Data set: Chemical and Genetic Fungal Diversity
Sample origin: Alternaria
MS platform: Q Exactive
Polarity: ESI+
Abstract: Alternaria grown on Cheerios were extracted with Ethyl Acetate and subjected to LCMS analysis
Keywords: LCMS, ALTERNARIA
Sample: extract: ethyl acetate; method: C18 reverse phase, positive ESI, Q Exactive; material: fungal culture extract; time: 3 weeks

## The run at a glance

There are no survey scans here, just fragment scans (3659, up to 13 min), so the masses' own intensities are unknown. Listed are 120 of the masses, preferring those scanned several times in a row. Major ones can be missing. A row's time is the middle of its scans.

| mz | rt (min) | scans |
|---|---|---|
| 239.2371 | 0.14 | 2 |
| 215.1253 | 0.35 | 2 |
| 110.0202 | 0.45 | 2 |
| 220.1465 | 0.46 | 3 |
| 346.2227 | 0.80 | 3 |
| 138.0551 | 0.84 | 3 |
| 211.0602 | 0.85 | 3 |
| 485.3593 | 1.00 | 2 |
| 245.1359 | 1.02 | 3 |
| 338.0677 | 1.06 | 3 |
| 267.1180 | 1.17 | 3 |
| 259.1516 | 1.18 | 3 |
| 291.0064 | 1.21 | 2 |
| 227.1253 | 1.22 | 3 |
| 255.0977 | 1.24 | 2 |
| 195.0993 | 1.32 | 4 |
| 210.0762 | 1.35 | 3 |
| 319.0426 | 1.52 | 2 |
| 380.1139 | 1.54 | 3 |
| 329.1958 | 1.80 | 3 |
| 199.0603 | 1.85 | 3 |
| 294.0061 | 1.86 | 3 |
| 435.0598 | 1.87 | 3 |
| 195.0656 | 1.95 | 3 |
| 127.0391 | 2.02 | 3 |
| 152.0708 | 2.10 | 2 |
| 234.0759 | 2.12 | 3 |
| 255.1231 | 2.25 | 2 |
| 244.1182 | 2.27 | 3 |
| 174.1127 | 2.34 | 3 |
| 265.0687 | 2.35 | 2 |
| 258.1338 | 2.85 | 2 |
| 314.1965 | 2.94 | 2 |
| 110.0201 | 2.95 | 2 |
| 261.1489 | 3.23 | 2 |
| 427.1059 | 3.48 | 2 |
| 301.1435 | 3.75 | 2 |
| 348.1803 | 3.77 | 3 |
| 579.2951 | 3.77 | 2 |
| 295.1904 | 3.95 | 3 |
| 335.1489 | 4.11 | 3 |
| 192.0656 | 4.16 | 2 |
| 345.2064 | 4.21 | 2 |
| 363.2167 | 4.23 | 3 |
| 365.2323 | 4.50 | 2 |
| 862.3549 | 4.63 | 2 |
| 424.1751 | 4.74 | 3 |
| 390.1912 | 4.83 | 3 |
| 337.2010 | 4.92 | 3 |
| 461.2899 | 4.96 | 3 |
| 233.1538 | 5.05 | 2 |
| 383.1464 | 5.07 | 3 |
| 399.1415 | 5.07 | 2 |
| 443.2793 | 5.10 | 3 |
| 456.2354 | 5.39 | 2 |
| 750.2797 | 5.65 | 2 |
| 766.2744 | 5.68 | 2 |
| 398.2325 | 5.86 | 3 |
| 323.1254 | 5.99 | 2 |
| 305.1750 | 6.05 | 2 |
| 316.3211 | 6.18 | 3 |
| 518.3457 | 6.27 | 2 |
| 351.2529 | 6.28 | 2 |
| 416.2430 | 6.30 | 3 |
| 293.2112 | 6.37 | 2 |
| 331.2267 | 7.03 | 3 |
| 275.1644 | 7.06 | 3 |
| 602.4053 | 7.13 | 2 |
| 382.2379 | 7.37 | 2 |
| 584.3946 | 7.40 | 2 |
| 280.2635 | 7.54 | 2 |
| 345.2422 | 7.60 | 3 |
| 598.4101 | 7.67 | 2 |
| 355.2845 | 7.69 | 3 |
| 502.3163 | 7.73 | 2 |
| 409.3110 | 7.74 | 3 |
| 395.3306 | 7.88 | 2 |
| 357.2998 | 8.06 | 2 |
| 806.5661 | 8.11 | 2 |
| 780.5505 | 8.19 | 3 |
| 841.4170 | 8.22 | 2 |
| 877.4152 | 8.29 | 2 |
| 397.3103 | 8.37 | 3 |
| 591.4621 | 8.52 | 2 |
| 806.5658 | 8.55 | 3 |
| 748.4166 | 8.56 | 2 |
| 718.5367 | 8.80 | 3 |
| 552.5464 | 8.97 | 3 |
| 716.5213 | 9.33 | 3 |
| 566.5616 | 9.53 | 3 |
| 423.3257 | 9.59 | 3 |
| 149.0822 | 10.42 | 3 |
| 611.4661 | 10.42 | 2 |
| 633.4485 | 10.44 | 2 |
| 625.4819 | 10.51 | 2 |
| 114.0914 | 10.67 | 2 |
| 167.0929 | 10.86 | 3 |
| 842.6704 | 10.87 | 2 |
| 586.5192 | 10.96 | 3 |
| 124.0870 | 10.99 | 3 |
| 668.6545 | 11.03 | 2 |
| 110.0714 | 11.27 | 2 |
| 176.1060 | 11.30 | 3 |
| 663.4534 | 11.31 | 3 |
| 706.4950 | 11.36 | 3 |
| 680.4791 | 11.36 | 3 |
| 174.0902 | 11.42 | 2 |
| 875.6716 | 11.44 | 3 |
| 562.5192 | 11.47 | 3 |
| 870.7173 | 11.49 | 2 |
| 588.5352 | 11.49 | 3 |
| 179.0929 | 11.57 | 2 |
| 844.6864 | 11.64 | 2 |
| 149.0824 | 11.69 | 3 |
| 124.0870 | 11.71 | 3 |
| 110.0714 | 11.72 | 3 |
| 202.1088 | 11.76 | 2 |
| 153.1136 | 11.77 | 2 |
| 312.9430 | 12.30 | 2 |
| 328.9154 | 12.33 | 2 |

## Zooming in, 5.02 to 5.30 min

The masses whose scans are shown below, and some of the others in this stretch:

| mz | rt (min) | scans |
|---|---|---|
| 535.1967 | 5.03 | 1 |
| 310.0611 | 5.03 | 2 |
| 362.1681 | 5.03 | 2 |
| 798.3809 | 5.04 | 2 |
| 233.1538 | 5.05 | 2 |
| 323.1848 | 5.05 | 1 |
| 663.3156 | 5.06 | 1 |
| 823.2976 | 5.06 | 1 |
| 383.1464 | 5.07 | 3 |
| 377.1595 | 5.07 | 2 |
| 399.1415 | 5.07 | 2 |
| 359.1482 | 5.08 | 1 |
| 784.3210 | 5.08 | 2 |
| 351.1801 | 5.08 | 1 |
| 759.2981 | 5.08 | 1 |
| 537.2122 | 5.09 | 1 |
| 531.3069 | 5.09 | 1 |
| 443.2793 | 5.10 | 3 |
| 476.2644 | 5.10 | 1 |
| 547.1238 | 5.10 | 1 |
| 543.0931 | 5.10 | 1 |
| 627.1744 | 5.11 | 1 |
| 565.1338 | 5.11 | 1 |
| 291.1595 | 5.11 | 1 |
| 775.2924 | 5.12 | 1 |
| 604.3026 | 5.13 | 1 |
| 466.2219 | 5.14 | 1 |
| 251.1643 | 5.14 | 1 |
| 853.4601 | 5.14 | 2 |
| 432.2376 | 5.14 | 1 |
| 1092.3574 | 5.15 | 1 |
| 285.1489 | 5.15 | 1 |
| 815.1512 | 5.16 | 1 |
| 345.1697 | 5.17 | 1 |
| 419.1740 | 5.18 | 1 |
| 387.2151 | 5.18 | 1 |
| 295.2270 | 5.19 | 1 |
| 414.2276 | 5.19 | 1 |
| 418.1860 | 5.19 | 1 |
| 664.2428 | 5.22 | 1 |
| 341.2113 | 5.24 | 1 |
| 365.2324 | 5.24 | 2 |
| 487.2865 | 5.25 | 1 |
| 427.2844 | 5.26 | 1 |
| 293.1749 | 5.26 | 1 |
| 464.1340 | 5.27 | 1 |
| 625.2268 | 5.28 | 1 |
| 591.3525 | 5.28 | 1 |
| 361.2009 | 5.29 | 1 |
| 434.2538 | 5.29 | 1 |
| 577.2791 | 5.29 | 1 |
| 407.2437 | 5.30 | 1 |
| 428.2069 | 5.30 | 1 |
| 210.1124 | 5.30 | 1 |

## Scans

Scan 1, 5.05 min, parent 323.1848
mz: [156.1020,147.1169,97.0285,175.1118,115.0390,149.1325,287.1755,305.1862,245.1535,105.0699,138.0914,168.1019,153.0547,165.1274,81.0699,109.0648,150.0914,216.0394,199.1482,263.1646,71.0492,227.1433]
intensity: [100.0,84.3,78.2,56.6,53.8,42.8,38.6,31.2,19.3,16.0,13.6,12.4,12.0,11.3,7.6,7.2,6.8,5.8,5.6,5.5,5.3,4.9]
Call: Best ion formula, uncertain: C18H27O5+. This scan alone may not settle the call. Confidence 0.67.
Fragment ions:
  263.1646 C16H23O3+ loss of C2H4O2
  245.1535 C16H21O2+ loss of C2H6O3
  227.1433 C16H19O+
  199.1482 C15H19+ loss of C3H8O5
  175.1118 C12H15O+ loss of C6H12O4
  165.1274 C11H17O+ loss of C7H10O4
  153.0547 C8H9O3+ loss of C10H18O2
  149.1325 C11H17+ loss of C7H10O5
  147.1169 C11H15+ loss of C7H12O5
  115.0390 C5H7O3+
  109.0648 C7H9O+
  105.0699 C8H9+
  97.0285 C5H5O2+
  81.0699 C6H9+
  71.0492 C4H7O+

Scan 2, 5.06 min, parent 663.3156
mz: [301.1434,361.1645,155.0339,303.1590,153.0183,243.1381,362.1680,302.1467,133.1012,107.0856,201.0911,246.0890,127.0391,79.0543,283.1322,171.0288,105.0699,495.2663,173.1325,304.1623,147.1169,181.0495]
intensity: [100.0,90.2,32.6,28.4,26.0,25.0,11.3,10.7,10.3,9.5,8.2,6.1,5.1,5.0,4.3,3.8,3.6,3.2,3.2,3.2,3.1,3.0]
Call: Fragments with one fitting formula: 155.0339 C7H7O4+, 133.1012 C10H13+, 127.0391 C6H7O3+, 107.0856 C8H11+.

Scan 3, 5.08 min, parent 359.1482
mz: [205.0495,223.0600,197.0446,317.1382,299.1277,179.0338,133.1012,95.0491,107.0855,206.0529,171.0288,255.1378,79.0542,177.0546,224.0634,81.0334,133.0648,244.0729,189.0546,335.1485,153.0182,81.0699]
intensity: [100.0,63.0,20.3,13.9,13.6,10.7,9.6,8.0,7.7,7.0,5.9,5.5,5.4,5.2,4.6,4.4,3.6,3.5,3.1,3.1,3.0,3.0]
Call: Best ion formula, uncertain: C20H23O6+. This scan alone may not settle the call. Confidence 0.63.
Fragment ions:
  317.1382 C18H21O5+ loss of C2H2O
  299.1277 C18H19O4+ loss of C2H4O2
  255.1378 C17H19O2+ loss of C3H4O4
  223.0600 C11H11O5+ loss of C9H12O
  205.0495 C11H9O4+ loss of C9H14O2
  197.0446 C9H9O5+ loss of C11H14O
  179.0338 C9H7O4+ loss of C11H16O2
  177.0546 C10H9O3+ loss of C10H14O3
  171.0288 C7H7O5+ loss of C13H16O
  133.1012 C10H13+
  107.0855 C8H11+
  95.0491 C6H7O+
  81.0334 C5H5O+
  79.0542 C6H7+

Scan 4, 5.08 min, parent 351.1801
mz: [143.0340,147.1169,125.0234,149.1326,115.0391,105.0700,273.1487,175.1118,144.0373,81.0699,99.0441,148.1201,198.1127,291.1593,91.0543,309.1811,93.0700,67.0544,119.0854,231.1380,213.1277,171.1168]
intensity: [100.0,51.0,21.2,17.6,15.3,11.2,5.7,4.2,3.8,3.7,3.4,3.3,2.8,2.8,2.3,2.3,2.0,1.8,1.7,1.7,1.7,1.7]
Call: C19H27O6+; most likely C19H26O6 as [M+H]+. No structure assigned. Confidence 0.87.
Fragment ions:
  273.1487 C17H21O3+ loss of C2H6O3
  175.1118 C12H15O+ loss of C7H12O5
  149.1326 C11H17+
  147.1169 C11H15+
  143.0340 C6H7O4+
  125.0234 C6H5O3+
  115.0391 C5H7O3+
  105.0700 C8H9+

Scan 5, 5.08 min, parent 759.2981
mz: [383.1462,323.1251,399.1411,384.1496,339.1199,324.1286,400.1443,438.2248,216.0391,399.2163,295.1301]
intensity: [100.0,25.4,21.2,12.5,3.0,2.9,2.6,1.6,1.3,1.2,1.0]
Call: Formula candidates: C35H52O16P+, score 0.25.

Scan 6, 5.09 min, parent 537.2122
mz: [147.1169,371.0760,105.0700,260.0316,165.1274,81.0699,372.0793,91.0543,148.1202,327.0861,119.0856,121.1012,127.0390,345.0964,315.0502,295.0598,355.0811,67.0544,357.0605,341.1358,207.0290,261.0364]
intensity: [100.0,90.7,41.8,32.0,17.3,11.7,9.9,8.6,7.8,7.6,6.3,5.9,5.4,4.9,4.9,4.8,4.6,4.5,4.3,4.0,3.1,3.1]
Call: Best ion formula, uncertain: C30H33O9+. This scan alone may not settle the call. Confidence 0.87.
Fragment ions:
  371.0760 C19H15O8+ loss of C11H18O
  357.0605 C18H13O8+ loss of C12H20O
  355.0811 C19H15O7+ loss of C11H18O2
  345.0964 C18H17O7+ loss of C12H16O2
  327.0861 C18H15O6+
  315.0502 C16H11O7+
  295.0598 C17H11O5+
  260.0316 C13H8O6+•
  165.1274 C11H17O+
  147.1169 C11H15+
  127.0390 C6H7O3+
  121.1012 C9H13+
  119.0856 C9H11+
  105.0700 C8H9+
  91.0543 C7H7+
  81.0699 C6H9+
  67.0544 C5H7+

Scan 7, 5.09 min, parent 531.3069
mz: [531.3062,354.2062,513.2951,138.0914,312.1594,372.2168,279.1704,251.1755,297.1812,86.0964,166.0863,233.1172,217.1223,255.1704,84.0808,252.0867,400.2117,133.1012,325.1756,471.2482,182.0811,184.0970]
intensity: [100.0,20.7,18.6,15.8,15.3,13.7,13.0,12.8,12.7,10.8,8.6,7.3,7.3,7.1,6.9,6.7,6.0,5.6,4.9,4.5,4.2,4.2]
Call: C29H43N2O7+; most likely C29H42N2O7 as [M+H]+. No structure assigned. Confidence 0.87.
Fragment ions:
  531.3062 precursor
  513.2951 C29H41N2O6+ loss of H2O
  471.2482 C26H35N2O6+ loss of C3H8O
  400.2117 C23H30NO5+ loss of C6H13NO2
  372.2168 C22H30NO4+ loss of C7H13NO3
  354.2062 C22H28NO3+ loss of C7H15NO4
  325.1756 C16H25N2O5+
  312.1594 C19H22NO3+
  297.1812 C15H25N2O4+
  279.1704 C15H23N2O3+
  255.1704 C13H23N2O3+
  252.0867 C12H14NO5+
  251.1755 C14H23N2O2+
  233.1172 C14H17O3+
  217.1223 C14H17O2+
  184.0970 C9H14NO3+
  182.0811 C9H12NO3+
  166.0863 C9H12NO2+
  138.0914 C8H12NO+
  133.1012 C10H13+
  86.0964 C5H12N+
  84.0808 C5H10N+

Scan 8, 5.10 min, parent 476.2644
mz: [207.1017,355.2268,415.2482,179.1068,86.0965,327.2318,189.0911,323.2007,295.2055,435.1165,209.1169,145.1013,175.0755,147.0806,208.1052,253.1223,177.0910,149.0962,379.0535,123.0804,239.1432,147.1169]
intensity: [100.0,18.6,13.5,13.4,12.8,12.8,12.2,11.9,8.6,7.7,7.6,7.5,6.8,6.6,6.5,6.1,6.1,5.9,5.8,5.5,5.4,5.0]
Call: Best ion formula, uncertain: C26H38NO7+. Confidence 0.83.
Fragment ions:
  415.2482 C25H35O5+ loss of CH3NO2
  355.2268 C23H31O3+ loss of C3H7NO4
  327.2318 C22H31O2+ loss of C4H7NO5
  323.2007 C22H27O2+ loss of C4H11NO5
  295.2055 C21H27O+ loss of C5H11NO6
  253.1223 C17H17O2+
  239.1432 C17H19O+
  209.1169 C12H17O3+
  207.1017 C12H15O3+
  189.0911 C12H13O2+
  179.1068 C11H15O2+
  177.0910 C11H13O2+
  175.0755 C11H11O2+
  149.0962 C10H13O+
  147.1169 C11H15+
  147.0806 C10H11O+
  145.1013 C11H13+
  123.0804 C8H11O+

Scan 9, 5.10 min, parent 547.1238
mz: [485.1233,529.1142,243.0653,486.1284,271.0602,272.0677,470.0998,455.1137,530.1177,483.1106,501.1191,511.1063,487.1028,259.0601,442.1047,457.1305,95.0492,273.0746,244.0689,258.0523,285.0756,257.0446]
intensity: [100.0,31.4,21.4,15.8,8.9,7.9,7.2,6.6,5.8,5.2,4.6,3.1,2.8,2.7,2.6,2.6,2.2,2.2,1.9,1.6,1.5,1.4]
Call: C29H23O11+; most likely C29H22O11 as [M+H]+. No structure assigned. Confidence 0.81.
Fragment ions:
  529.1142 C29H21O10+ loss of H2O
  501.1191 C28H21O9+ loss of CH2O2
  485.1233 C28H21O8+ loss of CH2O3
  455.1137 C27H19O7+ loss of C2H4O4
  271.0602 C15H11O5+
  243.0653 C14H11O4+

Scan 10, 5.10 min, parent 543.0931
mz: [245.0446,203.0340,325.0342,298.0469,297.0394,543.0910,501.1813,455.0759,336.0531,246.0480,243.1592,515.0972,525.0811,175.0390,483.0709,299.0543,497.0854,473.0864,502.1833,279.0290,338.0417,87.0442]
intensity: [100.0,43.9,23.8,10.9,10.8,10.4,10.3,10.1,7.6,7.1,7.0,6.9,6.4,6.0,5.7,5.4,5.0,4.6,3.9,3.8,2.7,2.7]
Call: C29H19O11+; most likely C29H18O11 as [M+H]+. No structure assigned. Confidence 0.88.
Fragment ions:
  543.0910 precursor
  525.0811 C29H17O10+ loss of H2O
  515.0972 C28H19O10+ loss of CO
  497.0854 C28H17O9+ loss of CH2O2
  483.0709 C27H15O9+ loss of C2H4O2
  473.0864 C26H17O9+ loss of C3H2O2
  455.0759 C26H15O8+ loss of C3H4O3
  325.0342 C17H9O7+
  299.0543 C16H11O6+
  298.0469 C16H10O6+•
  297.0394 C16H9O6+
  245.0446 C13H9O5+
  203.0340 C11H7O4+
  175.0390 C10H7O3+

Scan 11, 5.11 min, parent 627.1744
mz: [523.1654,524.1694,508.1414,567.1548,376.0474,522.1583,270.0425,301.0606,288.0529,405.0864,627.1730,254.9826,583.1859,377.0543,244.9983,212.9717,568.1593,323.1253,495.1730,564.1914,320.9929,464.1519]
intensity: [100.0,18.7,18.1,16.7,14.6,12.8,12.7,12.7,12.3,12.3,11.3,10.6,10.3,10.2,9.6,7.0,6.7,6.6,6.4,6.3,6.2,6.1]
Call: Neutral losses: CO2 to 583.1859, C2H4O2 to 567.1548.

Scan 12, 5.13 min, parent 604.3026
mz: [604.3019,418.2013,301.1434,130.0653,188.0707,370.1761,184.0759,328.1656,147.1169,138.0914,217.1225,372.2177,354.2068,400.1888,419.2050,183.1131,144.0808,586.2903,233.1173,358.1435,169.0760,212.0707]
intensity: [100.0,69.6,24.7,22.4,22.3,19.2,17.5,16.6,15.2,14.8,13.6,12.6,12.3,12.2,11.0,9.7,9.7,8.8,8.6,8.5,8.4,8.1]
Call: Formula candidates: C34H42N3O7+, score 0.22. Fragments with one fitting formula: 147.1169 C11H15+, 144.0808 C10H10N+, 138.0914 C8H12NO+, 130.0653 C9H8N+. Possible markers: 130.0653 (indole methylene).

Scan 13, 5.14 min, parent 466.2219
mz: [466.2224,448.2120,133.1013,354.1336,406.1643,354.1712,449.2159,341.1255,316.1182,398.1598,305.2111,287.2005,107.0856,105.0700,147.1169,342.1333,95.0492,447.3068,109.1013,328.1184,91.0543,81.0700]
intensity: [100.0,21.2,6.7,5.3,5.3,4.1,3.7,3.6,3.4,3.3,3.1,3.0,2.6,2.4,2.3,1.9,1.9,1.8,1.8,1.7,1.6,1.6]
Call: Formula only (level 4): ion C27H32NO6+; adduct uncertain.
Fragment ions:
  466.2224 precursor
  448.2120 C27H30NO5+ loss of H2O
  406.1643 C24H24NO5+ loss of C3H8O
  398.1598 C22H24NO6+ loss of C5H8
  354.1712 C21H24NO4+ loss of C6H8O2
  354.1336 C20H20NO5+ loss of C7H12O
  342.1333 C19H20NO5+ loss of C8H12O
  341.1255 C19H19NO5+•
  328.1184 C18H18NO5+ loss of C9H14O
  316.1182 C17H18NO5+ loss of C10H14O
  287.2005 C19H27O2+ loss of C8H5NO4
  147.1169 C11H15+
  133.1013 C10H13+
  109.1013 C8H13+
  107.0856 C8H11+
  105.0700 C8H9+
  95.0492 C6H7O+
  91.0543 C7H7+
  81.0700 C6H9+

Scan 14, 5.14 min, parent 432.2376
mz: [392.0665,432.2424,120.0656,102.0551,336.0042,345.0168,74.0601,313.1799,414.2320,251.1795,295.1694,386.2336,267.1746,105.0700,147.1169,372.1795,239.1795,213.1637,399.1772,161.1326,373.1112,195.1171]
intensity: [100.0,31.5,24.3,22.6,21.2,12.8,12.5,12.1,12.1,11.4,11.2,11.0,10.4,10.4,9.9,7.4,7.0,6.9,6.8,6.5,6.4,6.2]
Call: Best ion formula, uncertain: C24H34NO6+.

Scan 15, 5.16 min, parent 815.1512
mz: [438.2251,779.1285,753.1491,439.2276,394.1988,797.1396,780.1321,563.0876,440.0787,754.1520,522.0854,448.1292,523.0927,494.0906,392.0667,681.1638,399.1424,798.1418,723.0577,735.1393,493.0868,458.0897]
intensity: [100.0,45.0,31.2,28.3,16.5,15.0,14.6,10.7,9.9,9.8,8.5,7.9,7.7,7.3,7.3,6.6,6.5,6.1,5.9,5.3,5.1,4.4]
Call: Neutral losses: H2O to 797.1396, 2 H2O to 779.1285.

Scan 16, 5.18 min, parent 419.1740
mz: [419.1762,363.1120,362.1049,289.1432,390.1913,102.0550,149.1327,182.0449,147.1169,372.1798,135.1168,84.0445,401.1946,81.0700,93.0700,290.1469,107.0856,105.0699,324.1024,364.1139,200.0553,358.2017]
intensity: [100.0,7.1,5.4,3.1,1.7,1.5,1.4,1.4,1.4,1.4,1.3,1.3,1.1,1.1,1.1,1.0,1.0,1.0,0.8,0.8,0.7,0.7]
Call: Neutral losses: C4H8 to 363.1120. Fragments with one fitting formula: 149.1327 C11H17+, 147.1169 C11H15+, 135.1168 C10H15+, 107.0856 C8H11+, 105.0699 C8H9+, 102.0550 C4H8NO2+, 93.0700 C7H9+, 84.0445 C4H6NO+, 81.0700 C6H9+. Possible markers: 84.0445 (glutamate or glutamine fragment).

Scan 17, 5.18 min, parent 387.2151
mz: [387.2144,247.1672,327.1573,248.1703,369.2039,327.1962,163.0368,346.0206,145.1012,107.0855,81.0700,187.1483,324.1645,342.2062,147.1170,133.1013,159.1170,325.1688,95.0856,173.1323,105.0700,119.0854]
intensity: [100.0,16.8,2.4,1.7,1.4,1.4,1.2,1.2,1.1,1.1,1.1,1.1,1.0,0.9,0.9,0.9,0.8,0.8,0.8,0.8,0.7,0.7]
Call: C21H32NaO5+; most likely C21H32O5 as [M+Na]+. No structure assigned. Confidence 0.93.
Fragment ions:
  387.2144 precursor
  369.2039 C21H30NaO4+ loss of H2O
  327.1962 C21H27O3+
  327.1573 C18H24NaO4+ loss of C3H8O
  247.1672 C14H24NaO2+ loss of C7H8O3
  187.1483 C14H19+
  173.1323 C13H17+
  163.0368 C7H8NaO3+
  159.1170 C12H15+
  147.1170 C11H15+
  145.1012 C11H13+
  133.1013 C10H13+
  119.0854 C9H11+
  107.0855 C8H11+
  105.0700 C8H9+
  95.0856 C7H11+
  81.0700 C6H9+

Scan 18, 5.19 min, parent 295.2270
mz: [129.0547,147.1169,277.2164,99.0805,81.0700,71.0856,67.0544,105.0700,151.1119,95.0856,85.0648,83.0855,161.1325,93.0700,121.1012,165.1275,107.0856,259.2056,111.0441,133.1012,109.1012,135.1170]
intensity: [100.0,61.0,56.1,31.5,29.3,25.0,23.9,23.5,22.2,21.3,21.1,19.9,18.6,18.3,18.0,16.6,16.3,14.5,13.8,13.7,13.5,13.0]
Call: C18H31O3+; most likely C18H30O3 as [M+H]+. No structure assigned. Confidence 0.89.
Fragment ions:
  277.2164 C18H29O2+ loss of H2O
  259.2056 C18H27O+ loss of 2 H2O
  165.1275 C11H17O+ loss of C7H14O2
  161.1325 C12H17+ loss of C6H14O3
  151.1119 C10H15O+ loss of C8H16O2
  147.1169 C11H15+ loss of C7H16O3
  135.1170 C10H15+ loss of C8H16O3
  133.1012 C10H13+ loss of C8H18O3
  129.0547 C6H9O3+ loss of C12H22
  121.1012 C9H13+ loss of C9H18O3
  111.0441 C6H7O2+ loss of C12H24O
  109.1012 C8H13+ loss of C10H18O3
  107.0856 C8H11+ loss of C10H20O3
  105.0700 C8H9+ loss of C10H22O3
  99.0805 C6H11O+ loss of C12H20O2
  95.0856 C7H11+
  93.0700 C7H9+
  85.0648 C5H9O+
  83.0855 C6H11+
  81.0700 C6H9+
  71.0856 C5H11+
  67.0544 C5H7+

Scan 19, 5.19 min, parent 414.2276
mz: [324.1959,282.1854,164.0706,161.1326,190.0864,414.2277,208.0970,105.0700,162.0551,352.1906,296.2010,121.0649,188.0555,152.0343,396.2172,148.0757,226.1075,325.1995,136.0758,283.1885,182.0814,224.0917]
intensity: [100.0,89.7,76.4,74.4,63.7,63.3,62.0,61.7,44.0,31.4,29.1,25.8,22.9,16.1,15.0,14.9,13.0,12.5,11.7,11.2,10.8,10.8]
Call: Ion formula C24H32NO5+; adduct and structure open. Confidence 0.99.
Fragment ions:
  414.2277 precursor
  396.2172 C24H30NO4+ loss of H2O
  352.1906 C22H26NO3+ loss of C2H6O2
  324.1959 C21H26NO2+ loss of C3H6O3
  296.2010 C20H26NO+ loss of C4H6O4
  282.1854 C19H24NO+ loss of C5H8O4
  226.1075 C11H16NO4+ loss of C13H16O
  224.0917 C11H14NO4+ loss of C13H18O
  208.0970 C11H14NO3+
  190.0864 C11H12NO2+
  188.0555 C7H10NO5+
  182.0814 C9H12NO3+
  164.0706 C9H10NO2+
  162.0551 C9H8NO2+
  161.1326 C12H17+
  152.0343 C7H6NO3+
  148.0757 C9H10NO+
  136.0758 C8H10NO+
  121.0649 C8H9O+
  105.0700 C8H9+

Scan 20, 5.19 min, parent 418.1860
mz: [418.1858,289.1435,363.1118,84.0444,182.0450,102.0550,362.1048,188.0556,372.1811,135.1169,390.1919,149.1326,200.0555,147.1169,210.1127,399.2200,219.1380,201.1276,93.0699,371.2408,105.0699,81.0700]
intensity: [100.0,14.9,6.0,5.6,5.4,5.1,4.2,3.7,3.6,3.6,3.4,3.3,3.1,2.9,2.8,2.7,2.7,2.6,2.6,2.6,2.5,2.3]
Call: C22H28NO7+; most likely C22H27NO7 as [M+H]+. No structure assigned. Confidence 0.85.
Fragment ions:
  418.1858 precursor
  390.1919 C21H28NO6+ loss of CO
  372.1811 C21H26NO5+ loss of CH2O2
  289.1435 C17H21O4+ loss of C5H7NO3
  219.1380 C14H19O2+ loss of C8H9NO5
  210.1127 C11H16NO3+
  201.1276 C14H17O+
  200.0555 C8H10NO5+
  188.0556 C7H10NO5+
  182.0450 C8H8NO4+
  149.1326 C11H17+
  147.1169 C11H15+
  135.1169 C10H15+
  105.0699 C8H9+
  102.0550 C4H8NO2+
  93.0699 C7H9+
  84.0444 C4H6NO+
  81.0700 C6H9+

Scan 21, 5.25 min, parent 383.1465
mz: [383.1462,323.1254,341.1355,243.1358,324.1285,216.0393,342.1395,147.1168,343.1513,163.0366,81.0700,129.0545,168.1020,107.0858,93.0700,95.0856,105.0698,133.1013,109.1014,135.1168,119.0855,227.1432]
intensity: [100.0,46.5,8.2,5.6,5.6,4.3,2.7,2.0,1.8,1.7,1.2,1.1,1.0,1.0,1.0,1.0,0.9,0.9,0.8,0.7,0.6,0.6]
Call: C20H24NaO6+; most likely C20H24O6 as [M+Na]+. No structure assigned. Confidence 0.90.
Fragment ions:
  383.1462 precursor
  341.1355 C18H22NaO5+ loss of C2H2O
  323.1254 C18H20NaO4+ loss of C2H4O2
  243.1358 C14H20NaO2+ loss of C6H4O4
  147.1168 C11H15+

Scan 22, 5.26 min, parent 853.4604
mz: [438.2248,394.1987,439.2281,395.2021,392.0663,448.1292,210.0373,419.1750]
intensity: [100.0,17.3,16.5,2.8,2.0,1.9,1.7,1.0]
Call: Best ion formula, uncertain: C48H66N2NaO10+. Another ion of the same compound would help confirm this. Confidence 0.56.
Fragment ions:
  438.2248 C24H33NNaO5+
  394.1987 C22H29NNaO4+

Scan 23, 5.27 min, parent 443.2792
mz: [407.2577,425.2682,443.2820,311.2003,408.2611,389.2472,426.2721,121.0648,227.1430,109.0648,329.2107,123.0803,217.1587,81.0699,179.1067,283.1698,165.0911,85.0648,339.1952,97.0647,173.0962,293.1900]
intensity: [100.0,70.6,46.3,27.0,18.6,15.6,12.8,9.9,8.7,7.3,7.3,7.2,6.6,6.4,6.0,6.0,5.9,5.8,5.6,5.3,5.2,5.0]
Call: Ion formula C27H39O5+; adduct and structure open. Confidence 1.00.
Fragment ions:
  443.2820 precursor
  425.2682 C27H37O4+ loss of H2O
  407.2577 C27H35O3+ loss of 2 H2O
  389.2472 C27H33O2+ loss of 3 H2O
  339.1952 C22H27O3+ loss of C5H12O2
  329.2107 C21H29O3+ loss of C6H10O2
  311.2003 C21H27O2+ loss of C6H12O3
  293.1900 C21H25O+ loss of C6H14O4
  283.1698 C19H23O2+ loss of C8H16O3
  227.1430 C16H19O+
  217.1587 C15H21O+
  179.1067 C11H15O2+
  173.0962 C12H13O+
  165.0911 C10H13O2+
  123.0803 C8H11O+
  121.0648 C8H9O+
  109.0648 C7H9O+
  97.0647 C6H9O+
  85.0648 C5H9O+
  81.0699 C6H9+

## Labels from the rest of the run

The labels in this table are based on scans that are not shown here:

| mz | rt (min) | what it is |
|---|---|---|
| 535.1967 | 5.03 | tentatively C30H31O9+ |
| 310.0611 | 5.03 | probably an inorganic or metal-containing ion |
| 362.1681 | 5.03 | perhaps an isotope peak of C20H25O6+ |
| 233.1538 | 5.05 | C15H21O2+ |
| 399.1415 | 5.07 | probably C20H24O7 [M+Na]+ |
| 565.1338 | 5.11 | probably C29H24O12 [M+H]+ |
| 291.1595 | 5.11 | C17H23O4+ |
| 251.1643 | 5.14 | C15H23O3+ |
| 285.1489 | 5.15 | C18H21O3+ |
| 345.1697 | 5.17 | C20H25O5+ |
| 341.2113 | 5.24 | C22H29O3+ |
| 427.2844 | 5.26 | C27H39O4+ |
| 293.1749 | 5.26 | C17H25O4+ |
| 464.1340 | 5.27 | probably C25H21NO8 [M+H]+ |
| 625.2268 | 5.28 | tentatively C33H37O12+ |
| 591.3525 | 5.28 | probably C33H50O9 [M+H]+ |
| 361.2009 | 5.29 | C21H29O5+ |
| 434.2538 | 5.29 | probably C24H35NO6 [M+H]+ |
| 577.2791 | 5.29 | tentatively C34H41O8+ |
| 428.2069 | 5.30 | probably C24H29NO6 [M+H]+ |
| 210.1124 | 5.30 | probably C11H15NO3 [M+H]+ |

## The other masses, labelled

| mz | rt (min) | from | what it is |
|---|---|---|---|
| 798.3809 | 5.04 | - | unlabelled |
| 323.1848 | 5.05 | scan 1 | tentatively C18H27O5+ |
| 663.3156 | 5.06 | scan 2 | unlabelled |
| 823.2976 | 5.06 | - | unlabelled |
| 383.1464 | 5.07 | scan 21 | probably C20H24O6 [M+Na]+ |
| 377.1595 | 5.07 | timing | probably [M+H]+ of the molecule that gives 399.1415 (C20H24O7) |
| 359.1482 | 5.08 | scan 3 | tentatively C20H23O6+ |
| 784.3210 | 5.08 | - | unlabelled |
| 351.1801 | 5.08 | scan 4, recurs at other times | probably C19H26O6 [M+H]+ (perhaps background, or a peak's tail) |
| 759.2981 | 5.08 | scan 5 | unlabelled |
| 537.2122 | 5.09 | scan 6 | tentatively C30H33O9+ |
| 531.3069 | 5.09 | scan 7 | probably C29H42N2O7 [M+H]+ |
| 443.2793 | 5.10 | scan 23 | C27H39O5+ |
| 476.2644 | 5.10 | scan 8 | tentatively C26H38NO7+ |
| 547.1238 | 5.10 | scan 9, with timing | probably [M+H-H2O]+ of the molecule that gives 565.1338 (C29H24O12) |
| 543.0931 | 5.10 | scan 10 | probably C29H18O11 [M+H]+ |
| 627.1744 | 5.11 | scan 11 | unlabelled |
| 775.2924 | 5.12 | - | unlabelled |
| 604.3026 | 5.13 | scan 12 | unlabelled |
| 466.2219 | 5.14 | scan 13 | C27H32NO6+ |
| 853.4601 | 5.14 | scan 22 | tentatively C48H66N2NaO10+ |
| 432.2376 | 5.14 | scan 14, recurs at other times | tentatively C24H34NO6+ (perhaps background, or a peak's tail) |
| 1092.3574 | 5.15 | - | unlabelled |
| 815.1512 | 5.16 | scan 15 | unlabelled |
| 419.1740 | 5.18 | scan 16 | unlabelled |
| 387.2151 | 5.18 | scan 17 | probably C21H32O5 [M+Na]+ |
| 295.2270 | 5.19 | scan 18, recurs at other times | probably C18H30O3 [M+H]+ (perhaps background, or a peak's tail) |
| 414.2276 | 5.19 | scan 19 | C24H32NO5+ |
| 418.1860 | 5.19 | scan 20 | probably C22H27NO7 [M+H]+ |
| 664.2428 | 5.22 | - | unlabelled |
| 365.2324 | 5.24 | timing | probably [M+H]+ of the molecule that gives 387.2151 (C21H32O5) |
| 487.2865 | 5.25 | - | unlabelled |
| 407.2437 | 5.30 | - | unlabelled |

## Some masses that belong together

- At 5.07 min, 2 masses probably come from one molecule, C20H24O7: 399.1415 [M+Na]+ and 377.1595 [M+H]+.
- At 5.11 min, 2 masses probably come from one molecule, C29H24O12: 565.1338 [M+H]+ and 547.1238 [M+H-H2O]+.
- At 5.18 min, 2 masses probably come from one molecule, C21H32O5: 387.2151 [M+Na]+ and 365.2324 [M+H]+.